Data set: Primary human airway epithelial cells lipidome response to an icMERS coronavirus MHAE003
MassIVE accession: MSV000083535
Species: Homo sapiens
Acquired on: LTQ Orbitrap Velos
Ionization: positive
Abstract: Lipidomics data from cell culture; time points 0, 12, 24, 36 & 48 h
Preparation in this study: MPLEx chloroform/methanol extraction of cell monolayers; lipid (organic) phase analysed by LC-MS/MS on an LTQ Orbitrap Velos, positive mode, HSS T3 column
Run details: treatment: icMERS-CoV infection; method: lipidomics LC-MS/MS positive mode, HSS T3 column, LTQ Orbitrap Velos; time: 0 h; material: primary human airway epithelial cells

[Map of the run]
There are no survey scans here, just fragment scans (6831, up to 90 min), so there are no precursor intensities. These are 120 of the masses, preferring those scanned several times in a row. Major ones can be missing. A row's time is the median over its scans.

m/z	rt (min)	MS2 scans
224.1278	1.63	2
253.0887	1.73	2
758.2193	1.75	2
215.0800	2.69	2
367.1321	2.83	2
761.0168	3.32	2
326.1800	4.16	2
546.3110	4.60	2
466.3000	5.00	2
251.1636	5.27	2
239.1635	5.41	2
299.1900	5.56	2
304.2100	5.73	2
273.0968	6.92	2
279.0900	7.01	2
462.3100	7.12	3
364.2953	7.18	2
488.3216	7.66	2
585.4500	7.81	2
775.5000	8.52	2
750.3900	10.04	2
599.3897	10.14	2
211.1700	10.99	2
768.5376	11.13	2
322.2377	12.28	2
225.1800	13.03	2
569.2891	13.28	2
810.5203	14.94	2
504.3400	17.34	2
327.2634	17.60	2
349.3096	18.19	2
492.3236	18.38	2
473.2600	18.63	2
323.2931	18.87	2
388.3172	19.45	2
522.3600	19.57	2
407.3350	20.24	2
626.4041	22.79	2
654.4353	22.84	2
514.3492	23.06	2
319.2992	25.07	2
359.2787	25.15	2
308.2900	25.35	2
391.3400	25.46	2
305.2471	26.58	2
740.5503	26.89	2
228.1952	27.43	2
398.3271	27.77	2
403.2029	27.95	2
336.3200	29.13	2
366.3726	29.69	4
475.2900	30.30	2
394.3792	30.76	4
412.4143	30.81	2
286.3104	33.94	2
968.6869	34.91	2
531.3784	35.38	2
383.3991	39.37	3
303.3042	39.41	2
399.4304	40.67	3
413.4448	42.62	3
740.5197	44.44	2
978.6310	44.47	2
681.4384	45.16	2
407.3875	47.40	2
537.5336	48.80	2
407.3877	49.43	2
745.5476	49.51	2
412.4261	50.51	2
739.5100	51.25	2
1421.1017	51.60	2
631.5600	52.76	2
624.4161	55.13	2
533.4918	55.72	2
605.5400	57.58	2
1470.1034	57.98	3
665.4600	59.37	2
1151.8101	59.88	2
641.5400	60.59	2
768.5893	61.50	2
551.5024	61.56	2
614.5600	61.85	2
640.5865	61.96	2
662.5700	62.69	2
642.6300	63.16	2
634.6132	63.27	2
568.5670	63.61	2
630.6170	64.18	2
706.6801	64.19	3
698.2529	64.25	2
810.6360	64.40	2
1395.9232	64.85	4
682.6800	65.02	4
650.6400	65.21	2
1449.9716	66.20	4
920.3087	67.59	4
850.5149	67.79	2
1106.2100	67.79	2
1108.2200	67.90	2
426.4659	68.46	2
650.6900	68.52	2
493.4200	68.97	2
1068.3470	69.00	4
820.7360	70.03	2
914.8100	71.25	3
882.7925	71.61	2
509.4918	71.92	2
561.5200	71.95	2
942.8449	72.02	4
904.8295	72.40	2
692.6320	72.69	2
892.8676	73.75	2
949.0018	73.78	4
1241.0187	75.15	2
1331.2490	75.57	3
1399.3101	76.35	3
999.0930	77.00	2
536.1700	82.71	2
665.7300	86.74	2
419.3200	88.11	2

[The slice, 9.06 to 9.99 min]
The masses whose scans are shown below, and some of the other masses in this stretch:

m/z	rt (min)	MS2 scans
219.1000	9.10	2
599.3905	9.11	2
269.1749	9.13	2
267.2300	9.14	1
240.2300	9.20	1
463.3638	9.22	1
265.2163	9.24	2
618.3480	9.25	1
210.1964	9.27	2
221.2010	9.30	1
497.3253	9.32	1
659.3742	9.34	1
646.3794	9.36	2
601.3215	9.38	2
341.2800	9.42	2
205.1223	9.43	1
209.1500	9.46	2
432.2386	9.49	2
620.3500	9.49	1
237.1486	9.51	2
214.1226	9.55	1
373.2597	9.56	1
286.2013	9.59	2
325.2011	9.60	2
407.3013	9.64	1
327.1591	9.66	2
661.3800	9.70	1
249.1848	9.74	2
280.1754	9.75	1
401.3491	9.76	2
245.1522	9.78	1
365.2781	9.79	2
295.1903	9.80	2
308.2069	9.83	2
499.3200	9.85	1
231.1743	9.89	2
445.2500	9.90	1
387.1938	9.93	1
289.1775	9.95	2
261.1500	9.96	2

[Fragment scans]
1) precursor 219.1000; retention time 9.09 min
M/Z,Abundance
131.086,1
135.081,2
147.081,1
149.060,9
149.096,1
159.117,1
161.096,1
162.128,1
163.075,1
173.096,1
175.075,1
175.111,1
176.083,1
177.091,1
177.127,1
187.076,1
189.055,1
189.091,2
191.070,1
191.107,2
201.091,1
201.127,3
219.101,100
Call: C13H15O3+; most likely C13H14O3 as [M+H]+. No structure assigned. Estimated probability 0.75.
Assigned peaks:
- 131.086: C10H11+
- 135.081: C9H11O+
- 147.081: C10H11O+
- 149.060: C9H9O2+
- 149.096: C10H13O+
- 161.096: C11H13O+
- 163.075: C10H11O2+
- 173.096: C12H13O+
- 175.075: C11H11O2+
- 175.111: C12H15O+
- 177.091: C11H13O2+
- 187.076: C12H11O2+
- 189.055: C11H9O3+
- 189.091: C12H13O2+
- 191.070: C11H11O3+
- 191.107: C12H15O2+
- 201.091: C13H13O2+
- 219.101: precursor

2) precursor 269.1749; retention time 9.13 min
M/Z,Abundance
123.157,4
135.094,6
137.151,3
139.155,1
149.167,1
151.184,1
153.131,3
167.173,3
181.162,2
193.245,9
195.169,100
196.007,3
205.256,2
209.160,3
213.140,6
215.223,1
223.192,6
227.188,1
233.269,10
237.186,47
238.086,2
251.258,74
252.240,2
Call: Composition C15H25O4+; not identified further. This scan alone may not settle the call. Some main peaks are unassigned, so the spectrum may be mixed.

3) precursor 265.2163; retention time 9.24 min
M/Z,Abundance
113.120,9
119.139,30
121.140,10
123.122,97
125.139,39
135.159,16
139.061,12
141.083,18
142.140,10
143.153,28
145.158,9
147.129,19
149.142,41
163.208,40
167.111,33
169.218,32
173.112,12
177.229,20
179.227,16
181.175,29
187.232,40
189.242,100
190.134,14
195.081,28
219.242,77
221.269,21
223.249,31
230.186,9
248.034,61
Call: Composition C17H29O2+; not identified further. This scan alone may not settle the call. Some main peaks are unassigned, so the spectrum may be mixed.

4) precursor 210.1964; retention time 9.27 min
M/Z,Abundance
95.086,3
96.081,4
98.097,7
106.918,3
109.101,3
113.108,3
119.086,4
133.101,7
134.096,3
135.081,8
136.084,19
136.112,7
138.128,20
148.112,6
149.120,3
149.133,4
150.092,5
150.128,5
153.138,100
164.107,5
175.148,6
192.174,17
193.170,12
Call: C12H24N3+; most likely C12H23N3 as [M+H]+. No structure assigned. This scan alone may not settle the call. Estimated probability 0.79.
Assigned peaks:
- 96.081: C6H10N+
- 98.097: C6H12N+
- 136.112: C9H14N+
- 138.128: C9H16N+
- 150.128: C10H16N+
- 153.138: C9H17N2+
- 193.170: C12H21N2+

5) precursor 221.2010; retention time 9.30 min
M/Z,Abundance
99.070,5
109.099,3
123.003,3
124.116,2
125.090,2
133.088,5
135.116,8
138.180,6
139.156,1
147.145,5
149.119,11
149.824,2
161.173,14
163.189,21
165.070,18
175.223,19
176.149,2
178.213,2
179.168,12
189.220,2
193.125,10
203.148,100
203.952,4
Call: Ion formula probably C14H25N2+. Another ion of the same compound would help confirm this. Some main peaks are unassigned, so the spectrum may be mixed.

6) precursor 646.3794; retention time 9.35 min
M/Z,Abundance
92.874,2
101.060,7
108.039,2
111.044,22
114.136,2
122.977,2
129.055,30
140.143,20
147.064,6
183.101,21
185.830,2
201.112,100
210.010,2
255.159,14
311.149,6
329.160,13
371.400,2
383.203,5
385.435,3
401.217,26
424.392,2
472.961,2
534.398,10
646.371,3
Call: Ion formula probably C32H56NO12+. Estimated probability 0.65.
Assigned peaks:
- 101.060: C5H9O2+
- 111.044: C6H7O2+
- 129.055: C6H9O3+
- 147.064: C6H11O4+
- 183.101: C10H15O3+
- 201.112: C10H17O4+
- 255.159: C14H23O4+
- 311.149: C16H23O6+
- 329.160: C16H25O7+
- 401.217: C20H33O8+
Chance of each structure for C32H52O12 [M+NH4]+:
- O=C1CCCCCCC(=O)OCCCCOC(=O)CCCCC(=O)OCCCCOC(=O)CCCCC(=O)OCCCCO1 (in silico) (10%)
- other (90%)

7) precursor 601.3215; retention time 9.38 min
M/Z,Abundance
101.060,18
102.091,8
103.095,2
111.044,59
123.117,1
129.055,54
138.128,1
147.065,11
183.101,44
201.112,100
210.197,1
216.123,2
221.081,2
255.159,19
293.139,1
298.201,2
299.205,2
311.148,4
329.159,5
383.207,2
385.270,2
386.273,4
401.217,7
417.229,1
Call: Likely (AA-BD)3 cyclic, O=C1CCCCC(=O)OCCCCOC(=O)CCCCC(=O)OCCCCOC(=O)CCCCC(=O)OCCCCO1 (C30H48O12, [M+H]+). Estimated probability 0.81. Class: Carboxylic acids and derivatives.
Assigned peaks:
- 101.060: C5H9O2+
- 111.044: C6H7O2+
- 129.055: C6H9O3+
- 147.065: C6H11O4+
- 183.101: C10H15O3+
- 201.112: C10H17O4+
- 255.159: C14H23O4+
- 329.159: C16H25O7+
- 401.217: C20H33O8+
Chance of each structure for C30H48O12 [M+H]+:
- (AA-BD)3 cyclic, O=C1CCCCC(=O)OCCCCOC(=O)CCCCC(=O)OCCCCOC(=O)CCCCC(=O)OCCCCO1 (81%)
- other (19%)

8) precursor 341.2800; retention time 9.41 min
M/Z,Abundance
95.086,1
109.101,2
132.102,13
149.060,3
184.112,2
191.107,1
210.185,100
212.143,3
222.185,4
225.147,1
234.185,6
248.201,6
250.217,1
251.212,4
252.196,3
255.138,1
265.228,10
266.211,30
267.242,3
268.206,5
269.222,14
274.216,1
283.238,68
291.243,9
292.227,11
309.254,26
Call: Neutral losses: CH4O to 309.254. Fragments with one fitting formula: 132.102 C6H14NO2+. Candidate ion formulas, none certain: C19H37N2O3+ 0.33.

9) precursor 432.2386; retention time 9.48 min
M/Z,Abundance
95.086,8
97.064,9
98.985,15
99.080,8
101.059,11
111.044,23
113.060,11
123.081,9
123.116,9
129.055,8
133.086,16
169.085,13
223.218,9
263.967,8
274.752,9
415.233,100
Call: Fragments with one fitting formula: 129.055 C6H9O3+, 123.081 C8H11O+, 113.060 C6H9O2+, 111.044 C6H7O2+, 95.086 C7H11+.

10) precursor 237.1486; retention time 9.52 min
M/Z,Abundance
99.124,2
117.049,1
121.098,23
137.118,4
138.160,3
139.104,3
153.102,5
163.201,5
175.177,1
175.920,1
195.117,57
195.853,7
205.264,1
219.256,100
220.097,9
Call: Ion formula probably C14H21O3+. This scan alone may not settle the call. Some main peaks are unassigned, so the spectrum may be mixed.

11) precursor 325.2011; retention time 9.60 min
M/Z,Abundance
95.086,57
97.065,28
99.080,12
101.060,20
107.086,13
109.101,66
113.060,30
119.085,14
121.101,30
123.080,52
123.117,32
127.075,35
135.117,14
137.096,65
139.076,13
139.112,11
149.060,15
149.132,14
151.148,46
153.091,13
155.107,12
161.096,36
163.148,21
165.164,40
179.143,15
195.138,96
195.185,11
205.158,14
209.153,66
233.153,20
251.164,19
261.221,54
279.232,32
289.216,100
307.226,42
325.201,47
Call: Neutral losses: C6H10O4 to 179.143, C6H10O5 to 163.148. Fragments with one fitting formula: 165.164 C12H21+, 163.148 C12H19+, 155.107 C9H15O2+, 151.148 C11H19+, 149.132 C11H17+, 139.112 C9H15O+, 139.076 C8H11O2+, 137.096 C9H13O+, 135.117 C10H15+, 127.075 C7H11O2+, 123.117 C9H15+, 123.080 C8H11O+, 121.101 C9H13+, 119.085 C9H11+, 113.060 C6H9O2+, 109.101 C8H13+, 107.086 C8H11+, 101.060 C5H9O2+, 99.080 C6H11O+, 97.065 C6H9O+, 95.086 C7H11+.

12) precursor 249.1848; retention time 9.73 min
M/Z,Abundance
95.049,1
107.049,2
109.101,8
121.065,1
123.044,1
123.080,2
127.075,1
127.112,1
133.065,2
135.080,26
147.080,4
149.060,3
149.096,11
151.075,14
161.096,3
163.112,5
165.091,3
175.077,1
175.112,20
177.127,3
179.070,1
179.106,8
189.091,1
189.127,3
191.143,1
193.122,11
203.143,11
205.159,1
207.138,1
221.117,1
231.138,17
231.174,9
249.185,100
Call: C16H25O2+; most likely C16H24O2 as [M+H]+. No structure assigned. Estimated probability 0.98.
Assigned peaks:
- 107.049: C7H7O+
- 109.101: C8H13+
- 123.080: C8H11O+
- 133.065: C9H9O+
- 135.080: C9H11O+
- 147.080: C10H11O+
- 149.060: C9H9O2+
- 149.096: C10H13O+
- 151.075: C9H11O2+
- 161.096: C11H13O+
- 163.112: C11H15O+
- 165.091: C10H13O2+
- 175.112: C12H15O+
- 177.127: C12H17O+
- 179.106: C11H15O2+
- 189.127: C13H17O+
- 191.143: C13H19O+
- 193.122: C12H17O2+
- 203.143: C14H19O+
- 231.174: C16H23O+
- 249.185: precursor

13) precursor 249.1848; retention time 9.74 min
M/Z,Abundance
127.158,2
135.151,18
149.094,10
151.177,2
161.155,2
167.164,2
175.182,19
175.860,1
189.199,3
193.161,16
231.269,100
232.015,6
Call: Composition C16H25O2+; not identified further. This scan alone may not settle the call. Some main peaks are unassigned, so the spectrum may be mixed.

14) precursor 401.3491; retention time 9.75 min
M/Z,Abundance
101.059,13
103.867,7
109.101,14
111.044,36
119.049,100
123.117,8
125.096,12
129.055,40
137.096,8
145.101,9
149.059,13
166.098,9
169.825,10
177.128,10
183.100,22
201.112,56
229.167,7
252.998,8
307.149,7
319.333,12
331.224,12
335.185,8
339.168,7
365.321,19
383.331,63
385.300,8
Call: Fragments with one fitting formula: 145.101 C11H13+, 137.096 C9H13O+, 129.055 C6H9O3+, 125.096 C8H13O+, 123.117 C9H15+, 111.044 C6H7O2+, 109.101 C8H13+.

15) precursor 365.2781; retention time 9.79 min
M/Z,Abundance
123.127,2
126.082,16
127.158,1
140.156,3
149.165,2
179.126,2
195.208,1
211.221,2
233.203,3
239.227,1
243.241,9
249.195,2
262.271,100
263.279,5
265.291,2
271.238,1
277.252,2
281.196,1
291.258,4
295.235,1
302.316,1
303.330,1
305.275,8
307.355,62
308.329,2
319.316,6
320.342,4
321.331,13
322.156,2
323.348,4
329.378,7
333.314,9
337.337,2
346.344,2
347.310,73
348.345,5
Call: Composition C19H38N2NaO3+; not identified further. This scan alone may not settle the call.

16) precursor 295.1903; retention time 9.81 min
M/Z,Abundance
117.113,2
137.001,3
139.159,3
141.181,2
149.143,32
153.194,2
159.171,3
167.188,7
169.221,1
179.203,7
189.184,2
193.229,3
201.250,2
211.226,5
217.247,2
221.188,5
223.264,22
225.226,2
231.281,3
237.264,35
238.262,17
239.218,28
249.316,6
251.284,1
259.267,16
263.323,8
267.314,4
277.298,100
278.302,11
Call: Ion formula probably C17H27O4+. This scan alone may not settle the call. Some main peaks are unassigned, so the spectrum may be mixed.

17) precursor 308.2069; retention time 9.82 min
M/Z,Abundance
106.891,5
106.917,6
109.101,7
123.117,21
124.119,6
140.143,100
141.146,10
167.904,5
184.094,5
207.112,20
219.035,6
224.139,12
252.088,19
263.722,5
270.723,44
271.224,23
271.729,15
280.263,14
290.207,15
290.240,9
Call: Fragments with one fitting formula: 140.143 C9H18N+.

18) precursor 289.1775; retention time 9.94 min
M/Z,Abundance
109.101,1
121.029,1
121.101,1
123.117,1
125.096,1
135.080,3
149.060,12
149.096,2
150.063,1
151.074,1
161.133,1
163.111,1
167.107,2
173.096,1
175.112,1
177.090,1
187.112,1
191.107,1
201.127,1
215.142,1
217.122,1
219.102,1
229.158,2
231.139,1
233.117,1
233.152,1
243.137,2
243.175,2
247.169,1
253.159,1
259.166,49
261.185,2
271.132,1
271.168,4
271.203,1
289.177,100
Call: Neutral losses: CH2O to 259.166. Fragments with one fitting formula: 135.080 C9H11O+. Candidate ion formulas, none certain: C16H26NaO3+ 0.08.

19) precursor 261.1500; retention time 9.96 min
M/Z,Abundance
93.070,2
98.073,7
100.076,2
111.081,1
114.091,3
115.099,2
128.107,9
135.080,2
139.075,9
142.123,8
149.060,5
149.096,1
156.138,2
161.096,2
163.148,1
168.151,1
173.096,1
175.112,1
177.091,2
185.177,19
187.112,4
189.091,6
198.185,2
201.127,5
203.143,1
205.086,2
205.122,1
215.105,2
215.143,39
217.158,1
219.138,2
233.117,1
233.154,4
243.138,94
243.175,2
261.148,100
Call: No annotation.

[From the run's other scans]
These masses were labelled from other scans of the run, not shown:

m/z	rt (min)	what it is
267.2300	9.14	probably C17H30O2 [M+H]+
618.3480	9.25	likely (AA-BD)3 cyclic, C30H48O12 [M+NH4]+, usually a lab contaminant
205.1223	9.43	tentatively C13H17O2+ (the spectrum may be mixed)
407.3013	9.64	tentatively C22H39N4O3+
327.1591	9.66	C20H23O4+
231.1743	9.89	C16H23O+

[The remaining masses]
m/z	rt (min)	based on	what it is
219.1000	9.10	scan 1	probably C13H14O3 [M+H]+
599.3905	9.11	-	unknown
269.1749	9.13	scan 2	probably C15H25O4+ (the spectrum may be mixed)
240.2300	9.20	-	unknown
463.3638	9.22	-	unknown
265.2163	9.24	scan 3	probably C17H29O2+ (the spectrum may be mixed)
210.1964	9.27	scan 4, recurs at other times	probably C12H23N3 [M+H]+ (perhaps background, or a peak's tail)
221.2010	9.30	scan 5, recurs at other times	tentatively C14H25N2+ (the spectrum may be mixed) (perhaps background, or a peak's tail)
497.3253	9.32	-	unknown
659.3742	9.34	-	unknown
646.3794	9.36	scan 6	tentatively C32H56NO12+
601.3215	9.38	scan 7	likely (AA-BD)3 cyclic, C30H48O12 [M+H]+, usually a lab contaminant
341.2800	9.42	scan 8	unknown
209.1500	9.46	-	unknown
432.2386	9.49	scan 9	unknown
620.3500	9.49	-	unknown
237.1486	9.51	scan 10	tentatively C14H21O3+ (the spectrum may be mixed)
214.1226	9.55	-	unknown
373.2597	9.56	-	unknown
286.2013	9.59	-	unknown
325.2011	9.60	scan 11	unknown
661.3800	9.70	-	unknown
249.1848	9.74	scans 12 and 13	probably C16H24O2 [M+H]+
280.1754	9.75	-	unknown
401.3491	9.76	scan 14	unknown
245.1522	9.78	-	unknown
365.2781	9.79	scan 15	probably C19H38N2NaO3+
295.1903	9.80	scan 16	tentatively C17H27O4+ (the spectrum may be mixed)
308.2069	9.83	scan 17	unknown
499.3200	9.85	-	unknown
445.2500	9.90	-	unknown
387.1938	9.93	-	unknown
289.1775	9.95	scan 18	unknown
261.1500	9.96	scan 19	unknown